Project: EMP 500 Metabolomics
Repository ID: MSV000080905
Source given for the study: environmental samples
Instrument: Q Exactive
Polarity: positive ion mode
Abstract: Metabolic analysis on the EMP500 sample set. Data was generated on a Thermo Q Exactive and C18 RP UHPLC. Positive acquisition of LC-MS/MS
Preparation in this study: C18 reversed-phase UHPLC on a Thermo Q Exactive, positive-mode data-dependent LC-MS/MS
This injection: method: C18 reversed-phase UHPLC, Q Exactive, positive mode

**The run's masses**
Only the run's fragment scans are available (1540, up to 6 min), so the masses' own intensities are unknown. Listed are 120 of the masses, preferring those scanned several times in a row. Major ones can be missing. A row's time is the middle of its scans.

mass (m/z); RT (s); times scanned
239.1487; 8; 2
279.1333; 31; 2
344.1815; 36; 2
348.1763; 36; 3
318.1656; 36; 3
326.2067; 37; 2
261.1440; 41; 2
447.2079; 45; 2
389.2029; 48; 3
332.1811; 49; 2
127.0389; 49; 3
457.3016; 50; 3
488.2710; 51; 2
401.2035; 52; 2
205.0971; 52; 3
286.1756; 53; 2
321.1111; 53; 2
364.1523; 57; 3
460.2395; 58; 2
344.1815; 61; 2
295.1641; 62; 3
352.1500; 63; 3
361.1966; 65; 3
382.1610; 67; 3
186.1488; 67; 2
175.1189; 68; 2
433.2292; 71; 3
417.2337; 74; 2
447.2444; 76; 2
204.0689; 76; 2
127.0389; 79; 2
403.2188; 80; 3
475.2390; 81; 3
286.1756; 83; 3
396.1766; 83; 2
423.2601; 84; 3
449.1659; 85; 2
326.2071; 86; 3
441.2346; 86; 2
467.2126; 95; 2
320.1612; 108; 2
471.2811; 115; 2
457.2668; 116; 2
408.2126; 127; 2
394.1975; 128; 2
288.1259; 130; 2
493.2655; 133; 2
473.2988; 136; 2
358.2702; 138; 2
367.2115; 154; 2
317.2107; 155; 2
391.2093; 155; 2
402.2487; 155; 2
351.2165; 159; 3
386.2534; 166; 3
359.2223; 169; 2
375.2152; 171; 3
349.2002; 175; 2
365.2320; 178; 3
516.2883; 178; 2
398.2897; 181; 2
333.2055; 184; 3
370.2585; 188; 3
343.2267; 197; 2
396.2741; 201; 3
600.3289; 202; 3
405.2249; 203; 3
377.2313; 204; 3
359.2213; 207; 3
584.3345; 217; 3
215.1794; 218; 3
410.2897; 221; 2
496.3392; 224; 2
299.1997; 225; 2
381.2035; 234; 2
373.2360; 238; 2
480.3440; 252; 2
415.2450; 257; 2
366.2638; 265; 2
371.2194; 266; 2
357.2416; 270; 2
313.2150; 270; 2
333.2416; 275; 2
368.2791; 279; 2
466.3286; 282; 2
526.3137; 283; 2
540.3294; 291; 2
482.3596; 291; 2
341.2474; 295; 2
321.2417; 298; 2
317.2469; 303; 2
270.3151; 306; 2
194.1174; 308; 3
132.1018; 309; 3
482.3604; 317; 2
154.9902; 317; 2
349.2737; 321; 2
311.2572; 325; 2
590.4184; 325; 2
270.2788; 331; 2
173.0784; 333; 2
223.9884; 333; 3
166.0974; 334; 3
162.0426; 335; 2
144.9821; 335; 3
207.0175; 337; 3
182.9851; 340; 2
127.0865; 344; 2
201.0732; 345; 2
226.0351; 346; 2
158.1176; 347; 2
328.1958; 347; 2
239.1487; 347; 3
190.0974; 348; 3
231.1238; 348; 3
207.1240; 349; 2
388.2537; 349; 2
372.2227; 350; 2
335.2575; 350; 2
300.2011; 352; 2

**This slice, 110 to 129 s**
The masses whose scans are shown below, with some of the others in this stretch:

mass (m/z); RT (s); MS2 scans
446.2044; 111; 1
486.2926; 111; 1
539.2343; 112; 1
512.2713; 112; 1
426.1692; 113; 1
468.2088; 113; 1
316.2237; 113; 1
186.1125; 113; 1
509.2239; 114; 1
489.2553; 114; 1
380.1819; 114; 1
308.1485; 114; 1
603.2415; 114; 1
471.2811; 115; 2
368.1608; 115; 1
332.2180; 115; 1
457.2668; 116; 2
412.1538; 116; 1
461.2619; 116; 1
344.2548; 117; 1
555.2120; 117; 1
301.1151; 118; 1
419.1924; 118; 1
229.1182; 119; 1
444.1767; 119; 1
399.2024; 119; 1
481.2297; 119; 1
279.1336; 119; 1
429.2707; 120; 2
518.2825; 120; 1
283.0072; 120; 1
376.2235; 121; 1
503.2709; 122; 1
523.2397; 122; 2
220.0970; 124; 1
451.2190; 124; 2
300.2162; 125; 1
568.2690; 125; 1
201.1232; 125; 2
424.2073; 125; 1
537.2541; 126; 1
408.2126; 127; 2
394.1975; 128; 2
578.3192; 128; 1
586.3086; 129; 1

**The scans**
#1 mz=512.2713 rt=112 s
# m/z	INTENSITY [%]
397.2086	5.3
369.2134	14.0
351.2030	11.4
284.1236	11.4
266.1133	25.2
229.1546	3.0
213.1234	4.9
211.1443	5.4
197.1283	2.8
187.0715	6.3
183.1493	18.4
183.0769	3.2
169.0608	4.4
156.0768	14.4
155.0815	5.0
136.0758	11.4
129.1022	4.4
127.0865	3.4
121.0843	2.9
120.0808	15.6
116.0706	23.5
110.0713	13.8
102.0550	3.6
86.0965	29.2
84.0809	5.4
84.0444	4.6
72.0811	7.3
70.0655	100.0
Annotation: Ion C23H38N5O8+, likely [M+H]+ of C23H37N5O8; structure open. (p = 0.99). Likely class: Polypeptides.
Fragment ions:
- 397.2086 C18H29N4O6+
- 369.2134 C17H29N4O5+
- 284.1236 C12H18N3O5+
- 266.1133 C12H16N3O4+
- 213.1234 C10H17N2O3+
- 211.1443 C11H19N2O2+
- 187.0715 C7H11N2O4+
- 183.1493 C10H19N2O+
- 169.0608 C7H9N2O3+
- 156.0768 C6H10N3O2+
- 155.0815 C7H11N2O2+
- 136.0758 C8H10NO+
- 129.1022 C6H13N2O+
- 120.0808 C8H10N+
- 116.0706 C5H10NO2+
- 110.0713 C5H8N3+
- 86.0965 C5H12N+
- 84.0809 C5H10N+
- 84.0444 C4H6NO+
- 72.0811 C4H10N+
- 70.0655 C4H8N+

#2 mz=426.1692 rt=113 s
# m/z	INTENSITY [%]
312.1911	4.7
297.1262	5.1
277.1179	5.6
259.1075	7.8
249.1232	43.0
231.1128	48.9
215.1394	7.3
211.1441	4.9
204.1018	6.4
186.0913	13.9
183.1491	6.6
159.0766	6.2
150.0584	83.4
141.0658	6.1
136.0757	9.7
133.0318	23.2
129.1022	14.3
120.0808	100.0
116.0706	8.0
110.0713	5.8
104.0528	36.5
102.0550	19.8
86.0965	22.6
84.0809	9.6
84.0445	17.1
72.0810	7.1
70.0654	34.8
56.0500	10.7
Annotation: Ion C19H28N3O6S+, likely [M+H]+ of C19H27N3O6S; structure open. (p = 0.87).
Fragment ions:
- 312.1911 C15H26N3O4+
- 297.1262 C14H21N2O3S+
- 277.1179 C14H17N2O4+
- 259.1075 C14H15N2O3+
- 249.1232 C13H17N2O3+
- 231.1128 C13H15N2O2+
- 215.1394 C10H19N2O3+
- 211.1441 C11H19N2O2+
- 204.1018 C12H14NO2+
- 186.0913 C12H12NO+
- 183.1491 C10H19N2O+
- 159.0766 C6H11N2O3+
- 150.0584 C5H12NO2S+
- 141.0658 C6H9N2O2+
- 136.0757 C8H10NO+
- 133.0318 C5H9O2S+
- 129.1022 C6H13N2O+
- 120.0808 C8H10N+
- 116.0706 C5H10NO2+
- 110.0713 C5H8N3+
- 104.0528 C4H10NS+
- 102.0550 C4H8NO2+
- 86.0965 C5H12N+
- 84.0809 C5H10N+
- 84.0445 C4H6NO+
- 72.0810 C4H10N+
- 70.0654 C4H8N+
- 56.0500 C3H6N+
Candidates for C19H27N3O6S [M+H]+, with the chance of each:
- Glu-Phe-Met, CSCCC(NC(=O)C(Cc1ccccc1)NC(=O)C(N)CCC(=O)O)C(=O)O: 15%
- Phe-Glu-Met, CSCCC(NC(=O)C(CCC(=O)O)NC(=O)C(N)Cc1ccccc1)C(=O)O: 4%
- other: 81%

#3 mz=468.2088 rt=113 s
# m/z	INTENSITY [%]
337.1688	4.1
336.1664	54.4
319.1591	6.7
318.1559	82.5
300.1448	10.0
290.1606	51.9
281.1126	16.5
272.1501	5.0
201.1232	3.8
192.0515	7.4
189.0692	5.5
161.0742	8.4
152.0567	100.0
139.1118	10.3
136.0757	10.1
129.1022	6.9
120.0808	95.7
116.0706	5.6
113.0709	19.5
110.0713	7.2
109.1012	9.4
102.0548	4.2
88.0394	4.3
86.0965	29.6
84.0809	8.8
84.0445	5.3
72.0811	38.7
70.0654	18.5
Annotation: Tentative composition C23H31N3NaO6+. Another ion of the same compound would help confirm this. (p = 0.62).
Fragment ions:
- 318.1559 C18H21N3NaO+
- 300.1448 C14H22NO6+
- 290.1606 C13H24NO6+
- 281.1126 C13H17N2O5+
- 272.1501 C13H22NO5+
- 189.0692 C15H9+
- 139.1118 C9H15O+
- 136.0757 C8H10NO+
- 129.1022 C6H13N2O+
- 120.0808 C8H10N+
- 116.0706 C5H10NO2+
- 113.0709 C5H9N2O+
- 110.0713 C5H8N3+
- 109.1012 C8H13+
- 102.0548 C4H8NO2+
- 88.0394 C3H6NO2+
- 86.0965 C5H12N+
- 84.0809 C5H10N+
- 84.0445 C4H6NO+
- 72.0811 C4H10N+
- 70.0654 C4H8N+

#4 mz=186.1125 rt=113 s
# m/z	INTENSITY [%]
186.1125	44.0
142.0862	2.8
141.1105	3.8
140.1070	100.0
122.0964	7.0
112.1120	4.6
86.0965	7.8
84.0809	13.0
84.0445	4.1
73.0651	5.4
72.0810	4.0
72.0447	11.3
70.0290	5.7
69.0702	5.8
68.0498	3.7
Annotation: Level 3: related to the [M+H]+ ion of 2-methyl-2-(piperidin-1-yl)propanoic acid, CC(C)(C(=O)O)N1CCCCC1, with +O -H2 (+13.9793 Da). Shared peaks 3, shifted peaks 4. Likely C9H15NO3, observed as [M+H]+. The scaffold is a hypothesis.
Fragment ions:
- 186.1125 C9H16NO3+ (precursor)
- 140.1070 C8H14NO+ loss of CH2O2
- 86.0965 C5H12N+
- 84.0809 C5H10N+
- 84.0445 C4H6NO+
- 72.0447 C3H6NO+
- 70.0290 C3H4NO+
- 69.0702 C5H9+

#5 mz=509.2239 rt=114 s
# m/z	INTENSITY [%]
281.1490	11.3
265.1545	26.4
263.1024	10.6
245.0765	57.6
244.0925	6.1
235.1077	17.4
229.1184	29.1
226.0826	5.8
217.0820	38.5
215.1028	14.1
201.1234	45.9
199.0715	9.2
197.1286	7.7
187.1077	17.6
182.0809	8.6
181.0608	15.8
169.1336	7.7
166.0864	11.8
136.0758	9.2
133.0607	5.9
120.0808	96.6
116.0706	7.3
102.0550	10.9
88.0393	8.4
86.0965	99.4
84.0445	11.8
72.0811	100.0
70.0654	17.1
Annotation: Ion C23H33N4O9+, likely [M+H]+ of C23H32N4O9; structure open. (p = 0.88). Likely class: Polypeptides.
Fragment ions:
- 281.1490 C14H21N2O4+
- 265.1545 C14H21N2O3+
- 263.1024 C13H15N2O4+
- 245.0765 C9H13N2O6+
- 244.0925 C9H14N3O5+
- 235.1077 C12H15N2O3+
- 229.1184 C10H17N2O4+
- 226.0826 C9H12N3O4+
- 217.0820 C8H13N2O5+
- 215.1028 C9H15N2O4+
- 201.1234 C9H17N2O3+
- 199.0715 C8H11N2O4+
- 197.1286 C10H17N2O2+
- 187.1077 C8H15N2O3+
- 182.0809 C9H12NO3+
- 181.0608 C8H9N2O3+
- 169.1336 C9H17N2O+
- 166.0864 C9H12NO2+
- 136.0758 C8H10NO+
- 133.0607 C4H9N2O3+
- 120.0808 C8H10N+
- 116.0706 C5H10NO2+
- 102.0550 C4H8NO2+
- 88.0393 C3H6NO2+
- 86.0965 C5H12N+
- 84.0445 C4H6NO+
- 72.0811 C4H10N+
- 70.0654 C4H8N+
Candidates for C23H32N4O9 [M+H]+, with the chance of each:
- CC(C)C(NC(=O)C(CC(=O)O)NC(=O)C(N)CCC(=O)O)C(=O)NC(Cc1ccccc1)C(=O)O (in silico): 17%
- other: 83%

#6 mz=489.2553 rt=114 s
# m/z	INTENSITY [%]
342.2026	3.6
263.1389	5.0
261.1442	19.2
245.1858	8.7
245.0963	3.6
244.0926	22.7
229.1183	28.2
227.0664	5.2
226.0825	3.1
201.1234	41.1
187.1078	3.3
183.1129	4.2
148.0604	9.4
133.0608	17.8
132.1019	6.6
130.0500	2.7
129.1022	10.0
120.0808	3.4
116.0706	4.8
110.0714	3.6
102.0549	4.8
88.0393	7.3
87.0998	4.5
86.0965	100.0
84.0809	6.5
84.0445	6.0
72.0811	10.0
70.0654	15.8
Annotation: Ion C21H37N4O9+, likely [M+H]+ of C21H36N4O9; structure open. (p = 0.95). Likely class: Polypeptides.
Fragment ions:
- 263.1389 C14H19N2O3+
- 261.1442 C11H21N2O5+
- 245.1858 C12H25N2O3+
- 244.0926 C9H14N3O5+
- 229.1183 C10H17N2O4+
- 227.0664 C9H11N2O5+
- 201.1234 C9H17N2O3+
- 183.1129 C9H15N2O2+
- 148.0604 C5H10NO4+
- 133.0608 C4H9N2O3+
- 132.1019 C6H14NO2+
- 129.1022 C6H13N2O+
- 116.0706 C5H10NO2+
- 102.0549 C4H8NO2+
- 88.0393 C3H6NO2+
- 86.0965 C5H12N+
- 84.0809 C5H10N+
- 84.0445 C4H6NO+
- 72.0811 C4H10N+
- 70.0654 C4H8N+

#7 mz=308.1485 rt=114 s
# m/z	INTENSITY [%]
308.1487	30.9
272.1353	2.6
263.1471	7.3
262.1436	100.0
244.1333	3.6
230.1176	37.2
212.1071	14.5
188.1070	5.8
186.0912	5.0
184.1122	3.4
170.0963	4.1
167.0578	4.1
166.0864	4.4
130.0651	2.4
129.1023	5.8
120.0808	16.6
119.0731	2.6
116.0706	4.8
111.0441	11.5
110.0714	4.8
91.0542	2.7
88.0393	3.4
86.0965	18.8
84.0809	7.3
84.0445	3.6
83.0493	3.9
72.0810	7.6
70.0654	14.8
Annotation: Ion C16H22NO5+, likely [M+H]+ of C16H21NO5; structure open. (p = 0.73).
Fragment ions:
- 308.1487 C16H22NO5+ (precursor)
- 262.1436 C15H20NO3+ loss of CH2O2
- 230.1176 C14H16NO2+ loss of C2H6O3
- 212.1071 C14H14NO+
- 188.1070 C12H14NO+
- 186.0912 C12H12NO+
- 170.0963 C12H12N+
- 166.0864 C9H12NO2+
- 120.0808 C8H10N+
- 116.0706 C5H10NO2+
- 111.0441 C6H7O2+
- 86.0965 C5H12N+
- 84.0809 C5H10N+
- 72.0810 C4H10N+
- 70.0654 C4H8N+

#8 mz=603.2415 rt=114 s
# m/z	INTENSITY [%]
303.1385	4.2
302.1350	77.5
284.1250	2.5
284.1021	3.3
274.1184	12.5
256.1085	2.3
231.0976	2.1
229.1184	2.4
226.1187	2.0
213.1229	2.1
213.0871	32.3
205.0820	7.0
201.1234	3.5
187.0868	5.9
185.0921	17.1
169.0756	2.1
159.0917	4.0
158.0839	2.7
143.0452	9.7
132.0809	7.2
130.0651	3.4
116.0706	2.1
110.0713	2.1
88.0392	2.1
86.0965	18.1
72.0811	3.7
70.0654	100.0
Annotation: Small ions: 143.0452 C5H7N2O3+, 132.0809 C9H10N+, 86.0965 C5H12N+, 70.0654 C4H8N+. No confident formula. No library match.

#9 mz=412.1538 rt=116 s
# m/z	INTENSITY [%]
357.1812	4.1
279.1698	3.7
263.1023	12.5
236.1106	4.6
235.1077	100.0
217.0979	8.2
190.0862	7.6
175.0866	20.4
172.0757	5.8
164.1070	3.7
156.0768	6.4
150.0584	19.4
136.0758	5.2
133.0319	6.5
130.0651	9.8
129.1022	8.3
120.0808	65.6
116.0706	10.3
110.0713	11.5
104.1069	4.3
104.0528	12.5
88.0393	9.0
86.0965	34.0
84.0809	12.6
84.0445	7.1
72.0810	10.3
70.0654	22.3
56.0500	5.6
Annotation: Tentatively Asp-Phe-Met, CSCCC(NC(=O)C(Cc1ccccc1)NC(=O)C(N)CC(=O)O)C(=O)O or a related isomer (C18H25N3O6S, [M+H]+). (p = 0.62). Likely class: Polypeptides.
Fragment ions:
- 263.1023 C13H15N2O4+
- 235.1077 C12H15N2O3+
- 217.0979 C12H13N2O2+
- 190.0862 C11H12NO2+
- 175.0866 C10H11N2O+
- 172.0757 C11H10NO+
- 156.0768 C6H10N3O2+
- 150.0584 C5H12NO2S+
- 136.0758 C8H10NO+
- 133.0319 C5H9O2S+
- 130.0651 C9H8N+
- 129.1022 C6H13N2O+
- 120.0808 C8H10N+
- 116.0706 C5H10NO2+
- 110.0713 C5H8N3+
- 104.1069 C5H14NO+
- 104.0528 C4H10NS+
- 88.0393 C3H6NO2+
- 86.0965 C5H12N+
- 84.0809 C5H10N+
- 84.0445 C4H6NO+
- 72.0810 C4H10N+
- 70.0654 C4H8N+
- 56.0500 C3H6N+

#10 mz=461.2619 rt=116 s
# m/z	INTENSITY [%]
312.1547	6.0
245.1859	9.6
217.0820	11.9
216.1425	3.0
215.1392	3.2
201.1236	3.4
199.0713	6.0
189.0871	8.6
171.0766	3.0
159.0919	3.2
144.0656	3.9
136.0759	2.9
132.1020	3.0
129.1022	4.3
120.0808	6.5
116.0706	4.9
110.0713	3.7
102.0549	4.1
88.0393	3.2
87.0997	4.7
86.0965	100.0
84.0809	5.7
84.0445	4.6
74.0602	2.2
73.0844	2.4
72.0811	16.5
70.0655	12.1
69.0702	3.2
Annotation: Ion C20H37N4O8+, likely [M+H]+ of C20H36N4O8; structure open. (p = 0.97). Likely class: Polypeptides.
Fragment ions:
- 312.1547 C14H22N3O5+
- 245.1859 C12H25N2O3+
- 217.0820 C8H13N2O5+
- 199.0713 C8H11N2O4+
- 189.0871 C7H13N2O4+
- 129.1022 C6H13N2O+
- 120.0808 C8H10N+
- 116.0706 C5H10NO2+
- 102.0549 C4H8NO2+
- 86.0965 C5H12N+
- 84.0809 C5H10N+
- 84.0445 C4H6NO+
- 72.0811 C4H10N+
- 70.0655 C4H8N+

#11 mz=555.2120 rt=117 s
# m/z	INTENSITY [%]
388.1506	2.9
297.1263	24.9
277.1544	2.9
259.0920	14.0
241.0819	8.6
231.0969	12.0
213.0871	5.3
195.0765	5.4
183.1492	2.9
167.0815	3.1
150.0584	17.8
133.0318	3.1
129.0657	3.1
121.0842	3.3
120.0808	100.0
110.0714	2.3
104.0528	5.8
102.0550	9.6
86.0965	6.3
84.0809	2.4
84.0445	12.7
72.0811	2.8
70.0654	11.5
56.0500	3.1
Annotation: Composition C24H35N4O9S+; not identified further. (p = 0.99). Likely class: Polypeptides.
Fragment ions:
- 259.0920 C10H15N2O6+
- 241.0819 C10H13N2O5+
- 231.0969 C9H15N2O5+
- 213.0871 C9H13N2O4+
- 195.0765 C9H11N2O3+
- 150.0584 C5H12NO2S+
- 120.0808 C8H10N+
- 104.0528 C4H10NS+
- 102.0550 C4H8NO2+
- 86.0965 C5H12N+
- 84.0445 C4H6NO+
- 70.0654 C4H8N+

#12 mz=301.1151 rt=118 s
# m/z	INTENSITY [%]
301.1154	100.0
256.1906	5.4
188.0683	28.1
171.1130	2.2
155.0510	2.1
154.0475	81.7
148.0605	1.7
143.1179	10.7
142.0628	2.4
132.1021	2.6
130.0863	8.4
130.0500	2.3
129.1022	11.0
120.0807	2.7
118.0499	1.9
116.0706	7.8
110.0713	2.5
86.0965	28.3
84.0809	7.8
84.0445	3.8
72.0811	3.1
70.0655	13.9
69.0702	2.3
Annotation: Ion C14H18N2NaO4+, likely [M+Na]+ of C14H18N2O4; structure open. (p = 0.96).
Fragment ions:
- 301.1154 C14H18N2NaO4+ (precursor)
- 188.0683 C9H11NNaO2+
- 154.0475 C5H9NNaO3+
- 143.1179 C7H15N2O+
- 130.0863 C6H12NO2+
- 129.1022 C6H13N2O+
- 116.0706 C5H10NO2+
- 86.0965 C5H12N+
- 84.0809 C5H10N+
- 84.0445 C4H6NO+
- 70.0655 C4H8N+
Candidates for C14H18N2O4 [M+Na]+, with the chance of each:
- 2-(2-acetamidopropanoylamino)-3-phenylpropanoic acid, CC(=O)NC(C)C(=O)NC(Cc1ccccc1)C(=O)O: 31%
- other: 69%

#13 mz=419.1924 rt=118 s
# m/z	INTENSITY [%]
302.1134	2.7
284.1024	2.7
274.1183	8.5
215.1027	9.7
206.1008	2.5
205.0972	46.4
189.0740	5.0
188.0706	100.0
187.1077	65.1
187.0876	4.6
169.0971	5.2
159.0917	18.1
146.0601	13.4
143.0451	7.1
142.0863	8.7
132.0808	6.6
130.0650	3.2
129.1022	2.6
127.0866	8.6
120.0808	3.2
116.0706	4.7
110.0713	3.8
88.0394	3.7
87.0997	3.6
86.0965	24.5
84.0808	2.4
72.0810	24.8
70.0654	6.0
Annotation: Tentatively CC(C)C(NC(=O)C(N)CC(=O)O)C(=O)NC(Cc1c[nH]c2ccccc12)C(=O)O or a related isomer (C20H26N4O6, [M+H]+). (p = 0.68). Likely class: Polypeptides.
Fragment ions:
- 274.1183 C14H16N3O3+
- 215.1027 C9H15N2O4+
- 205.0972 C11H13N2O2+
- 188.0706 C11H10NO2+
- 187.1077 C8H15N2O3+
- 169.0971 C8H13N2O2+
- 159.0917 C10H11N2+
- 146.0601 C9H8NO+
- 143.0451 C5H7N2O3+
- 142.0863 C7H12NO2+
- 132.0808 C9H10N+
- 127.0866 C6H11N2O+
- 116.0706 C5H10NO2+
- 86.0965 C5H12N+
- 72.0810 C4H10N+
- 70.0654 C4H8N+

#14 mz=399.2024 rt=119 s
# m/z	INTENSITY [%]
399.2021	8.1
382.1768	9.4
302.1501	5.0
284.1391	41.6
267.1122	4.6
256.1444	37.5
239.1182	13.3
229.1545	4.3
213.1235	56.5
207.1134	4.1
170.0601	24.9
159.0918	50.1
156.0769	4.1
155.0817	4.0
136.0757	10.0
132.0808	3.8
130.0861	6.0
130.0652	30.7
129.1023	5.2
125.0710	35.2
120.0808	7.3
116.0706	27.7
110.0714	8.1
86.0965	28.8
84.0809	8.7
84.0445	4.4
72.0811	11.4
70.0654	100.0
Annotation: Likely NC(Cc1c[nH]c2ccccc12)C(=O)N1CCCC1C(=O)N1CCCC1C(=O)O or a close isomer (C21H26N4O4, [M+H]+). (p = 0.74). Likely class: Polypeptides.
Fragment ions:
- 399.2021 C21H27N4O4+ (precursor)
- 382.1768 C21H24N3O4+ loss of NH3
- 302.1501 C16H20N3O3+ loss of C5H7NO
- 284.1391 C16H18N3O2+
- 267.1122 C16H15N2O2+
- 256.1444 C15H18N3O+
- 239.1182 C15H15N2O+
- 229.1545 C11H21N2O3+
- 213.1235 C10H17N2O3+
- 207.1134 C11H15N2O2+
- 170.0601 C11H8NO+
- 159.0918 C10H11N2+
- 156.0769 C6H10N3O2+
- 155.0817 C7H11N2O2+
- 136.0757 C8H10NO+
- 130.0861 C6H12NO2+
- 130.0652 C9H8N+
- 129.1023 C6H13N2O+
- 125.0710 C6H9N2O+
- 120.0808 C8H10N+
- 116.0706 C5H10NO2+
- 110.0714 C5H8N3+
- 86.0965 C5H12N+
- 84.0809 C5H10N+
- 84.0445 C4H6NO+
- 72.0811 C4H10N+
- 70.0654 C4H8N+

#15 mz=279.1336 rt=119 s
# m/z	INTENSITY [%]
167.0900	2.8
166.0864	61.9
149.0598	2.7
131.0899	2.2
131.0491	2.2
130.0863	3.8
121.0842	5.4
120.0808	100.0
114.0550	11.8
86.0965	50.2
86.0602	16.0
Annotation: Appears at about the same time as scan 12, and together they fit one molecule, C14H18N2O4, as [M+Na]+ there and [M+H]+ here. That would make the ion C14H19N2O4+.
Fragment ions:
- 166.0864 C9H12NO2+
- 120.0808 C8H10N+
- 114.0550 C5H8NO2+
- 86.0965 C5H12N+
- 86.0602 C4H8NO+

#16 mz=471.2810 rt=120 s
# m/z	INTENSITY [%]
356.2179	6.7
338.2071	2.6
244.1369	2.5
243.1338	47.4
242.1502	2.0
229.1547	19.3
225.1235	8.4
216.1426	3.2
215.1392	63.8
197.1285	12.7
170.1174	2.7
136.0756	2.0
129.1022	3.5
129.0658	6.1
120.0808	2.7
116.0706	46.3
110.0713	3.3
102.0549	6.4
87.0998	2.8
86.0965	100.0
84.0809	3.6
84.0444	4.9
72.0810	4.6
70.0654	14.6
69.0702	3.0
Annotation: Ion C22H39N4O7+, likely [M+H]+ of C22H38N4O7; structure open. (p = 0.98).
Fragment ions:
- 356.2179 C17H30N3O5+
- 243.1338 C11H19N2O4+
- 229.1547 C11H21N2O3+
- 225.1235 C11H17N2O3+
- 215.1392 C10H19N2O3+
- 197.1285 C10H17N2O2+
- 129.0658 C5H9N2O2+
- 116.0706 C5H10NO2+
- 102.0549 C4H8NO2+
- 86.0965 C5H12N+
- 84.0444 C4H6NO+
- 72.0810 C4H10N+
- 70.0654 C4H8N+

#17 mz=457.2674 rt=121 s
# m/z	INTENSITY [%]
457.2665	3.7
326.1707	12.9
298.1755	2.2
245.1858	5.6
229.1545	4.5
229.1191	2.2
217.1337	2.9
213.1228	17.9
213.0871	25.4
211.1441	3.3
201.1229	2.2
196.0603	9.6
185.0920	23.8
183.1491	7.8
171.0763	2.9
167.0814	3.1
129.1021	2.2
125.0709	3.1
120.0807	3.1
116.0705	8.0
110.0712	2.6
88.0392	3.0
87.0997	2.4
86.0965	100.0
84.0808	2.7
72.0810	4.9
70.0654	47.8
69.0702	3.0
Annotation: Ion C21H37N4O7+, likely [M+H]+ of C21H36N4O7; structure open. (p = 0.96).
Fragment ions:
- 457.2665 C21H37N4O7+ (precursor)
- 326.1707 C15H24N3O5+
- 245.1858 C12H25N2O3+
- 229.1545 C11H21N2O3+
- 213.1228 C10H17N2O3+
- 213.0871 C9H13N2O4+
- 196.0603 C9H10NO4+
- 185.0920 C8H13N2O3+
- 183.1491 C10H19N2O+
- 116.0705 C5H10NO2+
- 86.0965 C5H12N+
- 72.0810 C4H10N+
- 70.0654 C4H8N+

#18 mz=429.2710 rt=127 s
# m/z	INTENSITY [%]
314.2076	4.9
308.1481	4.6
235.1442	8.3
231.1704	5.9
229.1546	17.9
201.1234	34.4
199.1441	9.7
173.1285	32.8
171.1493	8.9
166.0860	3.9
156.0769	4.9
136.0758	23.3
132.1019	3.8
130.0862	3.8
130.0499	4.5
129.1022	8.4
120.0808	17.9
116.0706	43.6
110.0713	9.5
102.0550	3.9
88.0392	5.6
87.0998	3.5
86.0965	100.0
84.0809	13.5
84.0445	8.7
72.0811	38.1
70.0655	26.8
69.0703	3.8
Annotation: Ion C20H37N4O6+, likely [M+H]+ of C20H36N4O6; structure open. (p = 0.97).
Fragment ions:
- 314.2076 C15H28N3O4+
- 235.1442 C13H19N2O2+
- 231.1704 C11H23N2O3+
- 229.1546 C11H21N2O3+
- 201.1234 C9H17N2O3+
- 199.1441 C10H19N2O2+
- 173.1285 C8H17N2O2+
- 171.1493 C9H19N2O+
- 156.0769 C6H10N3O2+
- 136.0758 C8H10NO+
- 130.0499 C5H8NO3+
- 129.1022 C6H13N2O+
- 120.0808 C8H10N+
- 116.0706 C5H10NO2+
- 110.0713 C5H8N3+
- 88.0392 C3H6NO2+
- 86.0965 C5H12N+
- 84.0809 C5H10N+
- 84.0445 C4H6NO+
- 72.0811 C4H10N+
- 70.0655 C4H8N+

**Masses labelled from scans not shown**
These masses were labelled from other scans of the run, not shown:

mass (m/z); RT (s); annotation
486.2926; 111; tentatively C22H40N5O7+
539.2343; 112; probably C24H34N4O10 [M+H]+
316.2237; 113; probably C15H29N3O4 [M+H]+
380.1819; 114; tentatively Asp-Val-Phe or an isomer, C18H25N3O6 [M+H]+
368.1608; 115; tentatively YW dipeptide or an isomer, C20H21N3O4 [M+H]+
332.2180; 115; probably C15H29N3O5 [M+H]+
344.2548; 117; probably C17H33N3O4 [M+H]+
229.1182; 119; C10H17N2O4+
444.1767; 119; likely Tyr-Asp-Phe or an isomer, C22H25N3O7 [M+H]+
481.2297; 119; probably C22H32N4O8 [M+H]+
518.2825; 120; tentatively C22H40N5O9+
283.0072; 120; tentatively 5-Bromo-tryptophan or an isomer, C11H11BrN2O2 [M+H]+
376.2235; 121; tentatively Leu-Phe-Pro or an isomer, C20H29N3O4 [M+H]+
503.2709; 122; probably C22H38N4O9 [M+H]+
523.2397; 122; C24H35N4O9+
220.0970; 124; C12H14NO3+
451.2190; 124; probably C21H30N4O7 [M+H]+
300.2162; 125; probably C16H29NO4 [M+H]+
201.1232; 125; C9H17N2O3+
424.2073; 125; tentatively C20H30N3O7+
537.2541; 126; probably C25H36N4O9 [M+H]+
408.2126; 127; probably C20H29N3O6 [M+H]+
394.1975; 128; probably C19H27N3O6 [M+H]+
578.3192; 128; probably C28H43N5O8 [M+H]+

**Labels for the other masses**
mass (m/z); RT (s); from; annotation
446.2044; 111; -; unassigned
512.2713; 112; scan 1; probably C23H37N5O8 [M+H]+
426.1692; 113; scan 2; probably C19H27N3O6S [M+H]+
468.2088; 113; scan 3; tentatively C23H31N3NaO6+
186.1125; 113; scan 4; probably C9H15NO3 [M+H]+
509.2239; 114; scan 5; probably C23H32N4O9 [M+H]+
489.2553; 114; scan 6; probably C21H36N4O9 [M+H]+
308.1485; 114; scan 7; probably C16H21NO5 [M+H]+
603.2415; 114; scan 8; unassigned
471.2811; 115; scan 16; probably C22H38N4O7 [M+H]+
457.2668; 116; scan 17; probably C21H36N4O7 [M+H]+
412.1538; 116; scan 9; tentatively Asp-Phe-Met or an isomer, C18H25N3O6S [M+H]+
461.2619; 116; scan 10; probably C20H36N4O8 [M+H]+
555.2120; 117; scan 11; C24H35N4O9S+
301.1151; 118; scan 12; probably C14H18N2O4 [M+Na]+
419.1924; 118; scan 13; tentatively CC(C)C(NC(=O)C(N)CC(=O)O)C(=O)NC(Cc1c[nH]c2ccccc12)C(=O)O or an isomer, C20H26N4O6 [M+H]+
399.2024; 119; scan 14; likely NC(Cc1c[nH]c2ccccc12)C(=O)N1CCCC1C(=O)N1CCCC1C(=O)O or an isomer, C21H26N4O4 [M+H]+
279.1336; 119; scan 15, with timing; probably [M+H]+ of the molecule that gives 301.1151 (C14H18N2O4)
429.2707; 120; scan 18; probably C20H36N4O6 [M+H]+
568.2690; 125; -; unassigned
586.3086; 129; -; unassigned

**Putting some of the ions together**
- At 118 s, 2 masses probably come from one molecule, C14H18N2O4: 301.1151 [M+Na]+ and 279.1336 [M+H]+.